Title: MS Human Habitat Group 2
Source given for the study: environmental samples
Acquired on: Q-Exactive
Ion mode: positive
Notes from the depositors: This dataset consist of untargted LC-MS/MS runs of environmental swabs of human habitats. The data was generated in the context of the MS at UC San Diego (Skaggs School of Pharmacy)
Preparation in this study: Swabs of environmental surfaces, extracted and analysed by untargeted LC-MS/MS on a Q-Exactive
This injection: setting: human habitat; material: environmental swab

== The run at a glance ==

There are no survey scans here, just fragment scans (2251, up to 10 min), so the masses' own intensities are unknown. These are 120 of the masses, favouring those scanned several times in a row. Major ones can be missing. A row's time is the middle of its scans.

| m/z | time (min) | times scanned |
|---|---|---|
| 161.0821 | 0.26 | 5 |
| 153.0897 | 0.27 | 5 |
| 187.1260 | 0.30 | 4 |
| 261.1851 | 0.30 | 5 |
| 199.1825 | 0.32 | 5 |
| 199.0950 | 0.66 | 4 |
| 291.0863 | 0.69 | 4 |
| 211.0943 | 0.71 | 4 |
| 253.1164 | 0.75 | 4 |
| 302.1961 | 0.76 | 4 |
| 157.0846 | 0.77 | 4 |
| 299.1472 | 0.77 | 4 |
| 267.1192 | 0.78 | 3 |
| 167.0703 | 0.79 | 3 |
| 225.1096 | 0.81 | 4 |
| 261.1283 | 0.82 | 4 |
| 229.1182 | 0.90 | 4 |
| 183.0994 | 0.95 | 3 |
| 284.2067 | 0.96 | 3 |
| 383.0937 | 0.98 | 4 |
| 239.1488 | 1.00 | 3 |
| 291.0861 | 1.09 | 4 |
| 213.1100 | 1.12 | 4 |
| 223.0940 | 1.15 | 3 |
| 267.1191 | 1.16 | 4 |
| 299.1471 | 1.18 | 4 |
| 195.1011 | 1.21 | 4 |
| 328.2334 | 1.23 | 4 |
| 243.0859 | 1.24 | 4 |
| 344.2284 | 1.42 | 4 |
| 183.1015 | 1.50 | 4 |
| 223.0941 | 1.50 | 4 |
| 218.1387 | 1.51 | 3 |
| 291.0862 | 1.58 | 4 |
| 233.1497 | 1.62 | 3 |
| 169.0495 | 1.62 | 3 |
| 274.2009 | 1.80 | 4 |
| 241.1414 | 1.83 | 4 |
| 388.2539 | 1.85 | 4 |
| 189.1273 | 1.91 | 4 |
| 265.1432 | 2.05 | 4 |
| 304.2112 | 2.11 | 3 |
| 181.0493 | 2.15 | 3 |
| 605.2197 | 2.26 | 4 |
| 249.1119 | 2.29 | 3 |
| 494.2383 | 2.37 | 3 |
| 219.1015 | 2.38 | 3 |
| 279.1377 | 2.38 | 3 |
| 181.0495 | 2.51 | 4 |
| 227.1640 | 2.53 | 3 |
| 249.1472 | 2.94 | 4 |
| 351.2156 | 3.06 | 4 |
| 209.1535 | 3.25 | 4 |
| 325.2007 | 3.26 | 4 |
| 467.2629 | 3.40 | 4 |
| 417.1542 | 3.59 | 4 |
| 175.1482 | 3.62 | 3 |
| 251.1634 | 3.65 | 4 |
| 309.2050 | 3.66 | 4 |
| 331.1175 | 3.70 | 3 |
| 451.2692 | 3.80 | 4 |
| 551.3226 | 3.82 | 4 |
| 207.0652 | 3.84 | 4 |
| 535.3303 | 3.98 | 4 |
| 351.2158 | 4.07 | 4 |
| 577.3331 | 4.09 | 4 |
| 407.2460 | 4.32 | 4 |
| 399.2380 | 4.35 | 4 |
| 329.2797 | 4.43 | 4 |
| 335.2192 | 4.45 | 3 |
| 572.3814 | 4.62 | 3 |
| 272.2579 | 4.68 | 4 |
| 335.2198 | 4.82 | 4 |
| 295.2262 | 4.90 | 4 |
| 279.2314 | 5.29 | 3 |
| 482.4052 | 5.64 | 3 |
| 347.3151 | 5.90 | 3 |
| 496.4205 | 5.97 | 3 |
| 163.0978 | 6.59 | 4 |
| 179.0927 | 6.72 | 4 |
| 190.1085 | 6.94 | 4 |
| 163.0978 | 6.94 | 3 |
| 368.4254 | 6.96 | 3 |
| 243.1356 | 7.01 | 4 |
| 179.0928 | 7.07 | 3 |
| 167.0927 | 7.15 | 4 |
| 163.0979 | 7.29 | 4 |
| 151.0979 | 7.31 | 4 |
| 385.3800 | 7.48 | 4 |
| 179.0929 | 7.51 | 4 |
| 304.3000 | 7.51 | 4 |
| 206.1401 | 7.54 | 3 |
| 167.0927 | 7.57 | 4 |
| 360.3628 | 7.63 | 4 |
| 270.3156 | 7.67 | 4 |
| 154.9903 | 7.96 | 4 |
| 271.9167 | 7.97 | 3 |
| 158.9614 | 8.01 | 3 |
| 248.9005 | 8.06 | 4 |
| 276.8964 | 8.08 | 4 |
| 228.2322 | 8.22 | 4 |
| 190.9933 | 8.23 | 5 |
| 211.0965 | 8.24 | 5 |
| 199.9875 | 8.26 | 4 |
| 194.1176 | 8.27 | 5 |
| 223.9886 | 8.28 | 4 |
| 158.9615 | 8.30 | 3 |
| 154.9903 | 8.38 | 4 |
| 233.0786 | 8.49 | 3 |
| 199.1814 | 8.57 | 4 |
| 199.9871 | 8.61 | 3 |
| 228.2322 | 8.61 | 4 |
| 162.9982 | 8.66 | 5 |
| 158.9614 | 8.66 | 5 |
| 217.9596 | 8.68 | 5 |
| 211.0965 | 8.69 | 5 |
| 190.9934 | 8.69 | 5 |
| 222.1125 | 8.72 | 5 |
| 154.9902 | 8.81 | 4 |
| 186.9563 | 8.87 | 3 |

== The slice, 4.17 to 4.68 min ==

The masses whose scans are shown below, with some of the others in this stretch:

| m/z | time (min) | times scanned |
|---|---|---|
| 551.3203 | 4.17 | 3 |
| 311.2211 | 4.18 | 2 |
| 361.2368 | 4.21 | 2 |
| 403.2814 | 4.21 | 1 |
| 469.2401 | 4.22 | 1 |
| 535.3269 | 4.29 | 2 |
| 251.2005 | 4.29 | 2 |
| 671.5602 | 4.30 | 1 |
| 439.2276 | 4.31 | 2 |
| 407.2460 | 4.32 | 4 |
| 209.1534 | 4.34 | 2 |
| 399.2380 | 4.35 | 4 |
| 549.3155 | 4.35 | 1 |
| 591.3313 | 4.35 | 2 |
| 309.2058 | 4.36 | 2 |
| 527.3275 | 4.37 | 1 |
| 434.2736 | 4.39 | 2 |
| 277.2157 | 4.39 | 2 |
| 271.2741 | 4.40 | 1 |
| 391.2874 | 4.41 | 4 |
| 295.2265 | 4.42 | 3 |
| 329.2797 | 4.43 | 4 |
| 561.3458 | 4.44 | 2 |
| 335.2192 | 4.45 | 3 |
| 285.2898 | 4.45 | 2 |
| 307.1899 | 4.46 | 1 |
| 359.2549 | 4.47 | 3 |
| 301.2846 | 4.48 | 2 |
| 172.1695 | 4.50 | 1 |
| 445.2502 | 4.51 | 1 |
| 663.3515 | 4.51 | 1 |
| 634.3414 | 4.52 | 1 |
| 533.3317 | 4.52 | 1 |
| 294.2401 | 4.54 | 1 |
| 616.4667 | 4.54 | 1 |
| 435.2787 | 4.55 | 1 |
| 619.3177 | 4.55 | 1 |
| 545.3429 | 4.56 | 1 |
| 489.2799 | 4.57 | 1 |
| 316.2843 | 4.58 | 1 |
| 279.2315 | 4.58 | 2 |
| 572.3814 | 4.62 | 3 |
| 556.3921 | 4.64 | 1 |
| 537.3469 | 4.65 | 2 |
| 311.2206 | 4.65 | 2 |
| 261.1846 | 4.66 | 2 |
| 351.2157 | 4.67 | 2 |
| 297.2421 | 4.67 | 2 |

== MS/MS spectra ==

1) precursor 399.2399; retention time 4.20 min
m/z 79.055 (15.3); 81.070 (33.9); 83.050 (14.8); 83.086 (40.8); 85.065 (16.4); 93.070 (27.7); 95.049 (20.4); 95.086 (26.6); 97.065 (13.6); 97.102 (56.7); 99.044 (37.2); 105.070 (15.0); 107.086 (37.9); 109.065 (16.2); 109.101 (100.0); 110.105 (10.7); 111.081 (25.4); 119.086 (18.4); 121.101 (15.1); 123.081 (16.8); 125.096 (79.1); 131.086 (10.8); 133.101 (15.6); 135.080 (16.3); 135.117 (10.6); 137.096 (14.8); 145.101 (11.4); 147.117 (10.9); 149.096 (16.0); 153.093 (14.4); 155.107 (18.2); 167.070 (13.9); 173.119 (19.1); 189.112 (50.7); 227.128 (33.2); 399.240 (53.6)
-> C21H35O7+; most likely C21H34O7 as [M+H]+. No structure assigned. Confidence 0.70.
Fragment ions: 399.240 = C21H35O7+ (precursor); 227.128 = C12H19O4+; 189.112 = C9H17O4+; 167.070 = C9H11O3+; 155.107 = C9H15O2+; 147.117 = C11H15+; 145.101 = C11H13+; 137.096 = C9H13O+; 135.117 = C10H15+; 131.086 = C10H11+; 119.086 = C9H11+; 111.081 = C7H11O+; 109.101 = C8H13+; 109.065 = C7H9O+; 107.086 = C8H11+; 105.070 = C8H9+; 99.044 = C5H7O2+; 97.102 = C7H13+; 97.065 = C6H9O+; 95.086 = C7H11+; 95.049 = C6H7O+; 93.070 = C7H9+; 85.065 = C5H9O+; 83.086 = C6H11+; 83.050 = C5H7O+; 81.070 = C6H9+; 79.055 = C6H7+

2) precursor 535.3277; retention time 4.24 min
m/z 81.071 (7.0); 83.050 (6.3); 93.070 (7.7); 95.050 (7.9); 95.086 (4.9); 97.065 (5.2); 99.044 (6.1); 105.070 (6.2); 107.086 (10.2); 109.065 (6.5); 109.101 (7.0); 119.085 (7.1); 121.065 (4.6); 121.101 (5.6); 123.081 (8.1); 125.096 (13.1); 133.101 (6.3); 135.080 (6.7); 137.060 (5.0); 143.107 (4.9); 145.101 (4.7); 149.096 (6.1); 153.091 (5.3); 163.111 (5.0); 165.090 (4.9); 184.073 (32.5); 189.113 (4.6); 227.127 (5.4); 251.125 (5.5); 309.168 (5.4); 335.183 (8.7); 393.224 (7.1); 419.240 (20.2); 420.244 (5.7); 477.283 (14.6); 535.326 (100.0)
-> Small ions: 145.101 C11H13+, 143.107 C8H15O2+, 119.085 C9H11+, 109.101 C8H13+, 109.065 C7H9O+, 107.086 C8H11+, 105.070 C8H9+, 99.044 C5H7O2+, 97.065 C6H9O+, 95.086 C7H11+, 95.050 C6H7O+, 93.070 C7H9+, 83.050 C5H7O+, 81.071 C6H9+.

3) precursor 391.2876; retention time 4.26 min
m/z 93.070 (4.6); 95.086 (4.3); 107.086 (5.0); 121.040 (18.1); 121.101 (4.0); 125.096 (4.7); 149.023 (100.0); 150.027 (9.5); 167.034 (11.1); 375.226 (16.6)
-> Small ions: 107.086 C8H11+. Tentative formulas, best first: C21H43O4S+ 0.24.

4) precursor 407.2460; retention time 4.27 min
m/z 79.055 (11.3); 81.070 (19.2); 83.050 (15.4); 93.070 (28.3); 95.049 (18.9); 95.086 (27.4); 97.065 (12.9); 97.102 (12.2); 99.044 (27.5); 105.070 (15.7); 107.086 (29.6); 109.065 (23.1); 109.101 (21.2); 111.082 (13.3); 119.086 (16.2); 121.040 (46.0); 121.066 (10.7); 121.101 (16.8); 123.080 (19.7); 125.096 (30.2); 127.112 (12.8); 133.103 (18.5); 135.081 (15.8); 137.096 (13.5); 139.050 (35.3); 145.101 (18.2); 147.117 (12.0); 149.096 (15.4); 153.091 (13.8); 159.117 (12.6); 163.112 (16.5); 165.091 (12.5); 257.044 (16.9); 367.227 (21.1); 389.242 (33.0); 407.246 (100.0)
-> Small ions: 163.112 C11H15O+, 159.117 C12H15+, 147.117 C11H15+, 145.101 C11H13+, 139.050 C6H7N2O2+, 137.096 C9H13O+, 127.112 C8H15O+, 119.086 C9H11+, 109.101 C8H13+, 109.065 C7H9O+, 107.086 C8H11+, 105.070 C8H9+, 99.044 C5H7O2+, 97.102 C7H13+, 97.065 C6H9O+, 95.086 C7H11+, 95.049 C6H7O+, 93.070 C7H9+, 83.050 C5H7O+, 81.070 C6H9+, 79.055 C6H7+.

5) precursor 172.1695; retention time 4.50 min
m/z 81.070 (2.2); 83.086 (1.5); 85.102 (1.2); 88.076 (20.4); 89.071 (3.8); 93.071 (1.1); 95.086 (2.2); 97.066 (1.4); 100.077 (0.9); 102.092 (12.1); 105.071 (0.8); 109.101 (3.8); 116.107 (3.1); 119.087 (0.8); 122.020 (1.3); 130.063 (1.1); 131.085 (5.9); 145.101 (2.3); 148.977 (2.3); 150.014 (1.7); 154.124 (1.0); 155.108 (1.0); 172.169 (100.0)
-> Ion formula probably C10H22NO+. The call may need more than this one scan. Confidence 0.70.
Fragment ions: 172.169 = C10H22NO+ (precursor); 116.107 = C6H14NO+; 109.101 = C8H13+; 102.092 = C5H12NO+; 95.086 = C7H11+; 88.076 = C4H10NO+; 83.086 = C6H11+; 81.070 = C6H9+
Candidates for C10H21NO [M+H]+, with the chance of each: Decanamide, CCCCCCCCCC(N)=O (0.13); something else (0.87)

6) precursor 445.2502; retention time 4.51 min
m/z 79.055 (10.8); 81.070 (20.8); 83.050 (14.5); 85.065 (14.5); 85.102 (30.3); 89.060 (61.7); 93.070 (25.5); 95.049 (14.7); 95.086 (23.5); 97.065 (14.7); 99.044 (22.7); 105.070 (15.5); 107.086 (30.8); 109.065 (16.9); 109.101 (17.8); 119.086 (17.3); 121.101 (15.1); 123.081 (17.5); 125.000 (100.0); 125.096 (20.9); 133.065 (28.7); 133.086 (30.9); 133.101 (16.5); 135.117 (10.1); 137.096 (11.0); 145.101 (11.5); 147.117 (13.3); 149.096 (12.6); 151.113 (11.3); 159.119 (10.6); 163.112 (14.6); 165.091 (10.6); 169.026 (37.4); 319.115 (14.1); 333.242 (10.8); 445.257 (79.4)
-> Small ions: 147.117 C11H15+, 145.101 C11H13+, 135.117 C10H15+, 119.086 C9H11+, 109.101 C8H13+, 109.065 C7H9O+, 107.086 C8H11+, 105.070 C8H9+, 99.044 C5H7O2+, 97.065 C6H9O+, 95.086 C7H11+, 95.049 C6H7O+, 93.070 C7H9+, 89.060 C4H9O2+, 85.102 C6H13+, 85.065 C5H9O+, 83.050 C5H7O+, 81.070 C6H9+, 79.055 C6H7+. Commonly read as 89.060 (polyethylene glycol unit), though other structures fit.

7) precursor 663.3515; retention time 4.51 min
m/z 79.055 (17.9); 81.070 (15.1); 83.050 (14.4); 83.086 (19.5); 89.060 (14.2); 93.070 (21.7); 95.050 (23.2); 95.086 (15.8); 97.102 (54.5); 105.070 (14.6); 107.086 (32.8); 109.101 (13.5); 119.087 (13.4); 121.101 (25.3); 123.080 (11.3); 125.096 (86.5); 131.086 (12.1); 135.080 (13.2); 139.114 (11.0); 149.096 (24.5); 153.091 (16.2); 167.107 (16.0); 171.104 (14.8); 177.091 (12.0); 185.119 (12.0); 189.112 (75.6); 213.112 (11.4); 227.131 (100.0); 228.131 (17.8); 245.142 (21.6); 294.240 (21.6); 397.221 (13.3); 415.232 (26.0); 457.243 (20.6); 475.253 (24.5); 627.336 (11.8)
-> Small ions: 131.086 C10H11+, 109.101 C8H13+, 107.086 C8H11+, 105.070 C8H9+, 97.102 C7H13+, 95.086 C7H11+, 95.050 C6H7O+, 93.070 C7H9+, 89.060 C4H9O2+, 83.086 C6H11+, 83.050 C5H7O+, 81.070 C6H9+, 79.055 C6H7+.

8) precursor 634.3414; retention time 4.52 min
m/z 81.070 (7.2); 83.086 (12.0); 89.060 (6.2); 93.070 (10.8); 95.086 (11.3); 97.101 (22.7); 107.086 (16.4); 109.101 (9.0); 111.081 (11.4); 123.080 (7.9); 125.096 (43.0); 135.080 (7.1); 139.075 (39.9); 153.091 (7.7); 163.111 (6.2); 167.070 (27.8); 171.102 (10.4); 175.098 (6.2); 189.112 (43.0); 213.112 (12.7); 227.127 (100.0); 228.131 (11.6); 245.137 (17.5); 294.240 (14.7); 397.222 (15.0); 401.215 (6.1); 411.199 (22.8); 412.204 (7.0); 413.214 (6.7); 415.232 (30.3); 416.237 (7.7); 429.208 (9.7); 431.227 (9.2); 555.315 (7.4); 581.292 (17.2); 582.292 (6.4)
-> Ion formula probably C30H52NO13+. Confidence 0.69.
Fragment ions: 582.292 = C29H44NO11+; 555.315 = C29H47O10+; 431.227 = C21H35O9+; 415.232 = C21H35O8+; 397.222 = C21H33O7+; 227.127 = C12H19O4+; 213.112 = C11H17O4+; 189.112 = C9H17O4+; 175.098 = C8H15O4+; 171.102 = C9H15O3+; 167.070 = C9H11O3+; 163.111 = C11H15O+; 153.091 = C9H13O2+; 139.075 = C8H11O2+; 111.081 = C7H11O+; 109.101 = C8H13+; 107.086 = C8H11+; 97.101 = C7H13+; 95.086 = C7H11+; 93.070 = C7H9+; 89.060 = C4H9O2+; 83.086 = C6H11+; 81.070 = C6H9+

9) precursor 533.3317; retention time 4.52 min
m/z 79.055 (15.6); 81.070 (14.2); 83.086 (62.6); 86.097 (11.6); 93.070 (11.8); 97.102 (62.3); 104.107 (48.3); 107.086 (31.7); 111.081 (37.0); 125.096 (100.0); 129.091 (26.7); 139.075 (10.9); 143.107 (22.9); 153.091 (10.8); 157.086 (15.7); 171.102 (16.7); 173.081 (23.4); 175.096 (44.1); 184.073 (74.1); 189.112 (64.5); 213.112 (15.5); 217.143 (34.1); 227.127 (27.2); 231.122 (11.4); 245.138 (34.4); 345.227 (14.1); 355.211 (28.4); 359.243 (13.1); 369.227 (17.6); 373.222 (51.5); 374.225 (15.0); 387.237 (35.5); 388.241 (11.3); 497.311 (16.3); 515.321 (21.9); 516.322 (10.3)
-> Neutral losses: H2O to 515.321, 2 H2O to 497.311. Small ions: 171.102 C9H15O3+, 157.086 C8H13O3+, 143.107 C8H15O2+, 129.091 C7H13O2+, 111.081 C7H11O+, 107.086 C8H11+, 104.107 C5H14NO+, 97.102 C7H13+, 93.070 C7H9+, 86.097 C5H12N+, 83.086 C6H11+, 81.070 C6H9+, 79.055 C6H7+. Commonly read as 104.107 (choline), though other structures fit.

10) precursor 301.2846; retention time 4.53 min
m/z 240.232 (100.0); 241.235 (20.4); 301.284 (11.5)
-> Likely lauramidopropyl dimethylamine oxide, CCCCCCCCCCCC(=O)NCCC[N+](C)(C)[O-] or a close isomer (C17H36N2O2, [M+H]+). Confidence 0.76.
Fragment ions: 301.284 = C17H37N2O2+ (precursor); 240.232 = C15H30NO+

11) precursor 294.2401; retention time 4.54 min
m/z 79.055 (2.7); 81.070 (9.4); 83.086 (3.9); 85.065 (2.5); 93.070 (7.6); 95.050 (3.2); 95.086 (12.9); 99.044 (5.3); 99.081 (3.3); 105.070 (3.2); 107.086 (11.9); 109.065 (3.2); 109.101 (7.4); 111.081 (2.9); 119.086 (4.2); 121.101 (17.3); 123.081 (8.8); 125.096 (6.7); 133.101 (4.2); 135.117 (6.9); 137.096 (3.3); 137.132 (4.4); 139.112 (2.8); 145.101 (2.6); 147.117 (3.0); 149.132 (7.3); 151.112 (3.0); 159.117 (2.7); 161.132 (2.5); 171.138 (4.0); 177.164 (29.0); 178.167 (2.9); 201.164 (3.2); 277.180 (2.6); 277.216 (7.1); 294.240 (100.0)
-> Small ions: 99.081 C6H11O+, 93.070 C7H9+, 85.065 C5H9O+, 83.086 C6H11+, 81.070 C6H9+, 79.055 C6H7+.

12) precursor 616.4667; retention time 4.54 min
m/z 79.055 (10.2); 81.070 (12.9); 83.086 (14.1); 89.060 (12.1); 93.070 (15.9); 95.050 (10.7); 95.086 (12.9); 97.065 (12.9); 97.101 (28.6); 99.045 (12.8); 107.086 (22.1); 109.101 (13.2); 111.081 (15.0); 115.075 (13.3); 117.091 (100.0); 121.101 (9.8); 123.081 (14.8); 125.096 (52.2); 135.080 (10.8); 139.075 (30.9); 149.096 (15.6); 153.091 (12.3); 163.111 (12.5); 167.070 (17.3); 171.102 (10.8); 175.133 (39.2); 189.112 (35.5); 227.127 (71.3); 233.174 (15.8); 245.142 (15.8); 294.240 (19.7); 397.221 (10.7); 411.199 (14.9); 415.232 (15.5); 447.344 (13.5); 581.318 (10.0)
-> Small ions: 171.102 C9H15O3+, 117.091 C6H13O2+, 115.075 C6H11O2+, 111.081 C7H11O+, 109.101 C8H13+, 107.086 C8H11+, 99.045 C5H7O2+, 97.101 C7H13+, 97.065 C6H9O+, 95.086 C7H11+, 95.050 C6H7O+, 93.070 C7H9+, 89.060 C4H9O2+, 83.086 C6H11+, 81.070 C6H9+, 79.055 C6H7+. Tentative formulas, best first: C36H62N3O5+ 0.09.

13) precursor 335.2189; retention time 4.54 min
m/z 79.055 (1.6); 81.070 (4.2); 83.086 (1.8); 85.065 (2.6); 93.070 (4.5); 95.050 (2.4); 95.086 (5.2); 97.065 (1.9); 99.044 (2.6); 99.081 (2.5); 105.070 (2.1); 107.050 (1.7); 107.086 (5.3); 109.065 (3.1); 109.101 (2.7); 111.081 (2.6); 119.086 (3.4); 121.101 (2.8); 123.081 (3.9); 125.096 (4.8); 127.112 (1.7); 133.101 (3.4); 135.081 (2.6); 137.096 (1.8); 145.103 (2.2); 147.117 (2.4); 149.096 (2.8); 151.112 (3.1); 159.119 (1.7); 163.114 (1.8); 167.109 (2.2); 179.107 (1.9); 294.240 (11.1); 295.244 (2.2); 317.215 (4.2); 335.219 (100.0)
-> C18H32NaO4+; most likely C18H32O4 as [M+Na]+. No structure assigned. A better scan would help confirm this. Confidence 0.74.
Fragment ions: 335.219 = C18H32NaO4+ (precursor); 179.107 = C11H15O2+; 151.112 = C10H15O+; 147.117 = C11H15+; 137.096 = C9H13O+; 127.112 = C8H15O+; 119.086 = C9H11+; 111.081 = C7H11O+; 109.101 = C8H13+; 109.065 = C7H9O+; 107.086 = C8H11+; 107.050 = C7H7O+; 105.070 = C8H9+; 99.081 = C6H11O+; 99.044 = C5H7O2+; 97.065 = C6H9O+; 95.086 = C7H11+; 95.050 = C6H7O+; 93.070 = C7H9+; 85.065 = C5H9O+; 83.086 = C6H11+; 81.070 = C6H9+

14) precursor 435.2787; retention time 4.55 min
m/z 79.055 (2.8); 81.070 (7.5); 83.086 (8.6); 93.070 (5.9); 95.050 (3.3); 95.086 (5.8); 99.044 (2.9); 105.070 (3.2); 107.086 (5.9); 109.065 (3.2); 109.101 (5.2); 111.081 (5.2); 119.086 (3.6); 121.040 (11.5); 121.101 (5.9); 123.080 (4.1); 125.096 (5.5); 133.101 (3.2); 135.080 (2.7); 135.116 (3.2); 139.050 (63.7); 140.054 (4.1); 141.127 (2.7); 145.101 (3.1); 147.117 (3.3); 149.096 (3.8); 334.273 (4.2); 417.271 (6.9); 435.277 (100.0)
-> Small ions: 147.117 C11H15+, 139.050 C6H7N2O2+, 135.116 C10H15+, 119.086 C9H11+, 111.081 C7H11O+, 109.101 C8H13+, 109.065 C7H9O+, 107.086 C8H11+, 105.070 C8H9+, 95.086 C7H11+, 95.050 C6H7O+, 93.070 C7H9+, 83.086 C6H11+, 81.070 C6H9+. Tentative formulas, best first: C23H39N4O2S+ 0.18.

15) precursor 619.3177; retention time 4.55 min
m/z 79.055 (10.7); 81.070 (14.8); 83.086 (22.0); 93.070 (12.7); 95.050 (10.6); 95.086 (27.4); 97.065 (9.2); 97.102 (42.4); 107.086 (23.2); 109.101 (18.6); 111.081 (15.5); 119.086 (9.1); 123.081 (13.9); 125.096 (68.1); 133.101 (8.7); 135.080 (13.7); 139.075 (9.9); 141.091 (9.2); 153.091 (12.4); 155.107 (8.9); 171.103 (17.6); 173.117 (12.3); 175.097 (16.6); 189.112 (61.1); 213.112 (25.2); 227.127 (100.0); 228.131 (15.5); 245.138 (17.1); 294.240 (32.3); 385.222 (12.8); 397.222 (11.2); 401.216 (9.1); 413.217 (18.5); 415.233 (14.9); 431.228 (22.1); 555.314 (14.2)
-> Small ions: 173.117 C9H17O3+, 155.107 C9H15O2+, 141.091 C8H13O2+, 119.086 C9H11+, 111.081 C7H11O+, 109.101 C8H13+, 107.086 C8H11+, 97.102 C7H13+, 97.065 C6H9O+, 95.086 C7H11+, 95.050 C6H7O+, 93.070 C7H9+, 83.086 C6H11+, 81.070 C6H9+, 79.055 C6H7+.

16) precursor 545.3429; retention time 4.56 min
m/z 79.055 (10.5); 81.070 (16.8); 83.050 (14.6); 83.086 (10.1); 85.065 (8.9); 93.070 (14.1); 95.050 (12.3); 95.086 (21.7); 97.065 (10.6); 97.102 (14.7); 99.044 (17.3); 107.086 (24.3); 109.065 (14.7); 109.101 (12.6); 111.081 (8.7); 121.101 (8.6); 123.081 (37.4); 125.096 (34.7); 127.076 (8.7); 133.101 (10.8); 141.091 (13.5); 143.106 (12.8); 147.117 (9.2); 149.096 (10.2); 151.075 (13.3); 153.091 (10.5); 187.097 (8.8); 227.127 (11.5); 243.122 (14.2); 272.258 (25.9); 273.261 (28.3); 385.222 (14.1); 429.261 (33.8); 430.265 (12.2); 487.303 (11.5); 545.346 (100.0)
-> Ion formula probably C30H50NaO7+. A better scan would help confirm this. Confidence 0.73.
Fragment ions: 545.346 = C30H50NaO7+ (precursor); 487.303 = C27H44NaO6+; 429.261 = C24H38NaO5+; 243.122 = C10H20NaO5+; 227.127 = C12H19O4+; 187.097 = C9H15O4+; 153.091 = C9H13O2+; 151.075 = C9H11O2+; 147.117 = C11H15+; 143.106 = C8H15O2+; 141.091 = C8H13O2+; 127.076 = C7H11O2+; 111.081 = C7H11O+; 109.101 = C8H13+; 109.065 = C7H9O+; 107.086 = C8H11+; 99.044 = C5H7O2+; 97.102 = C7H13+; 97.065 = C6H9O+; 95.086 = C7H11+; 95.050 = C6H7O+; 93.070 = C7H9+; 85.065 = C5H9O+; 83.086 = C6H11+; 83.050 = C5H7O+; 81.070 = C6H9+; 79.055 = C6H7+

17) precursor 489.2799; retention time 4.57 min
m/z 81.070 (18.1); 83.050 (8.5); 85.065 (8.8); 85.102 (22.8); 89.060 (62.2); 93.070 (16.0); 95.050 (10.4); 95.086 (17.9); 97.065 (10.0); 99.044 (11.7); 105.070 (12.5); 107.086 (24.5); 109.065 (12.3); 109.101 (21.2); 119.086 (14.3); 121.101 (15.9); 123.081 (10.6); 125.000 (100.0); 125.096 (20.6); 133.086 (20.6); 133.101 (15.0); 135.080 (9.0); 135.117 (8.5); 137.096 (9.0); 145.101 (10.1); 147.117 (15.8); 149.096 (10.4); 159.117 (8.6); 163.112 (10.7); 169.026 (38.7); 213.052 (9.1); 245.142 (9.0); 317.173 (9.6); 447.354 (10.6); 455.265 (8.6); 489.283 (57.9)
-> Small ions: 163.112 C11H15O+, 159.117 C12H15+, 147.117 C11H15+, 145.101 C11H13+, 137.096 C9H13O+, 135.117 C10H15+, 119.086 C9H11+, 109.101 C8H13+, 109.065 C7H9O+, 107.086 C8H11+, 105.070 C8H9+, 99.044 C5H7O2+, 97.065 C6H9O+, 95.086 C7H11+, 95.050 C6H7O+, 93.070 C7H9+, 89.060 C4H9O2+, 85.102 C6H13+, 85.065 C5H9O+, 83.050 C5H7O+, 81.070 C6H9+. Commonly read as 89.060 (polyethylene glycol unit), though other structures fit. Tentative formulas, best first: C26H42NaO7+ 0.11.

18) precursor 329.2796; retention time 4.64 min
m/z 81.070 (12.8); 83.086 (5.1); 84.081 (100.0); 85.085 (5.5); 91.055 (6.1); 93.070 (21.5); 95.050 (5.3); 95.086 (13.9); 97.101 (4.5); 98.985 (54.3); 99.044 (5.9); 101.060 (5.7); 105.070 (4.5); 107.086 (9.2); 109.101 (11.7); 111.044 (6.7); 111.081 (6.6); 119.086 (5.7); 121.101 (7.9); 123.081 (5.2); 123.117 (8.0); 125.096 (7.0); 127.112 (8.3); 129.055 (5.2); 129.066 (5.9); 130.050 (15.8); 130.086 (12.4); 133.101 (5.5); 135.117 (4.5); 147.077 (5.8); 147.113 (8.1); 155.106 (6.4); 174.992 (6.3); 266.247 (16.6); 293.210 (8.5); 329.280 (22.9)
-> C18H37N2O3+; most likely C18H36N2O3 as [M+H]+. No structure assigned. Confidence 0.78.
Fragment ions: 329.280 = C18H37N2O3+ (precursor); 266.247 = C17H32NO+; 155.106 = C9H15O2+; 147.113 = C6H15N2O2+; 147.077 = C5H11N2O3+; 135.117 = C10H15+; 130.086 = C6H12NO2+; 130.050 = C5H8NO3+; 129.066 = C5H9N2O2+; 129.055 = C6H9O3+; 127.112 = C8H15O+; 123.117 = C9H15+; 119.086 = C9H11+; 111.081 = C7H11O+; 111.044 = C6H7O2+; 109.101 = C8H13+; 107.086 = C8H11+; 105.070 = C8H9+; 101.060 = C5H9O2+; 99.044 = C5H7O2+; 97.101 = C7H13+; 95.086 = C7H11+; 95.050 = C6H7O+; 93.070 = C7H9+; 91.055 = C7H7+; 84.081 = C5H10N+; 83.086 = C6H11+; 81.070 = C6H9+
Candidates for C18H36N2O3 [M+H]+, with the chance of each: Lauroyl Lysine, CCCCCCCCCCCC(=O)NCCCCC(N)C(=O)O (0.18); Lys-C12:0, CCCCCCCCCCCC(=O)NC(CCCCN)C(=O)O (0.13); something else (0.69)

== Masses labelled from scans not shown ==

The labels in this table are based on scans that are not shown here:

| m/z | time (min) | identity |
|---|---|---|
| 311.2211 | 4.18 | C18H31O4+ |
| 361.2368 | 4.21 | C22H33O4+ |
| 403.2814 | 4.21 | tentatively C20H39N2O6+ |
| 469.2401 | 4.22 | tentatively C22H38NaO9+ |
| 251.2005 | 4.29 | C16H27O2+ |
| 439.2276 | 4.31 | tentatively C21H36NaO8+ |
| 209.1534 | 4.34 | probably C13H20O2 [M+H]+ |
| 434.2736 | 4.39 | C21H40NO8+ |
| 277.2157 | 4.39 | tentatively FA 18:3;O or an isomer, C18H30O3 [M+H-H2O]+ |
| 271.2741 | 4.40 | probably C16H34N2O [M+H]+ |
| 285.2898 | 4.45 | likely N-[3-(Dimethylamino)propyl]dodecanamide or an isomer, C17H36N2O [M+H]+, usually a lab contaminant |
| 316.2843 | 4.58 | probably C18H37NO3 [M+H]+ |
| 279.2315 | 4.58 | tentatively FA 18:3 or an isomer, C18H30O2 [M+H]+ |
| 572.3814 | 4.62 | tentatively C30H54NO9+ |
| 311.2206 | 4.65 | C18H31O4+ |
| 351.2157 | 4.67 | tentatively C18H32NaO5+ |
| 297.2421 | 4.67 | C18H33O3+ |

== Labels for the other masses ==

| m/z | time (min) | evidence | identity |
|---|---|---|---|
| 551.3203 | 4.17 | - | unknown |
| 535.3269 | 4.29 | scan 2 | unknown |
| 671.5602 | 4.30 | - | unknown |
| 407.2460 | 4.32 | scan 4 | unknown |
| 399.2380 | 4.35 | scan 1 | probably C21H34O7 [M+H]+ |
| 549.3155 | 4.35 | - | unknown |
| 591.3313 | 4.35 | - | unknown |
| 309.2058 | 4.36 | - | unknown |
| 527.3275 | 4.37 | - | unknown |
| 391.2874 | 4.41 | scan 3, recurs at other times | unknown (perhaps background, or a peak's tail) |
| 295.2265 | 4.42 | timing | probably [M+H]+ of the molecule that gives 277.2157 (tentatively FA 18:3;O or an isomer) |
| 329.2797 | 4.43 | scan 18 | probably C18H36N2O3 [M+H]+ |
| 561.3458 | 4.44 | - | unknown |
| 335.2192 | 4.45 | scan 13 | probably C18H32O4 [M+Na]+ |
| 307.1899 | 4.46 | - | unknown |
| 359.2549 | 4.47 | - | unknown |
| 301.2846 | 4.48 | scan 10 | likely lauramidopropyl dimethylamine oxide or an isomer, C17H36N2O2 [M+H]+, usually a lab contaminant |
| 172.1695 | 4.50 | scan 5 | tentatively C10H22NO+ |
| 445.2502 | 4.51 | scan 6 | unknown |
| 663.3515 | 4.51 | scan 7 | unknown |
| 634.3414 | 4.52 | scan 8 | tentatively C30H52NO13+ |
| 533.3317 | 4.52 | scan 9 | unknown |
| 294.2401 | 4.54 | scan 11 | unknown |
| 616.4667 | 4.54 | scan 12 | unknown |
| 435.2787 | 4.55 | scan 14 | unknown |
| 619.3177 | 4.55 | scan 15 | unknown |
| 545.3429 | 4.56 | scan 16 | tentatively C30H50NaO7+ |
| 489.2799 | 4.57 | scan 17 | unknown |
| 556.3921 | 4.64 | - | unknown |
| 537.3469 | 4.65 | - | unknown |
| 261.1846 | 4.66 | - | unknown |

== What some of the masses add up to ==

- At 4.39 min, 2 masses probably come from one molecule, tentatively FA 18:3;O or an isomer (C18H30O3): 277.2157 [M+H-H2O]+ and 295.2265 [M+H]+.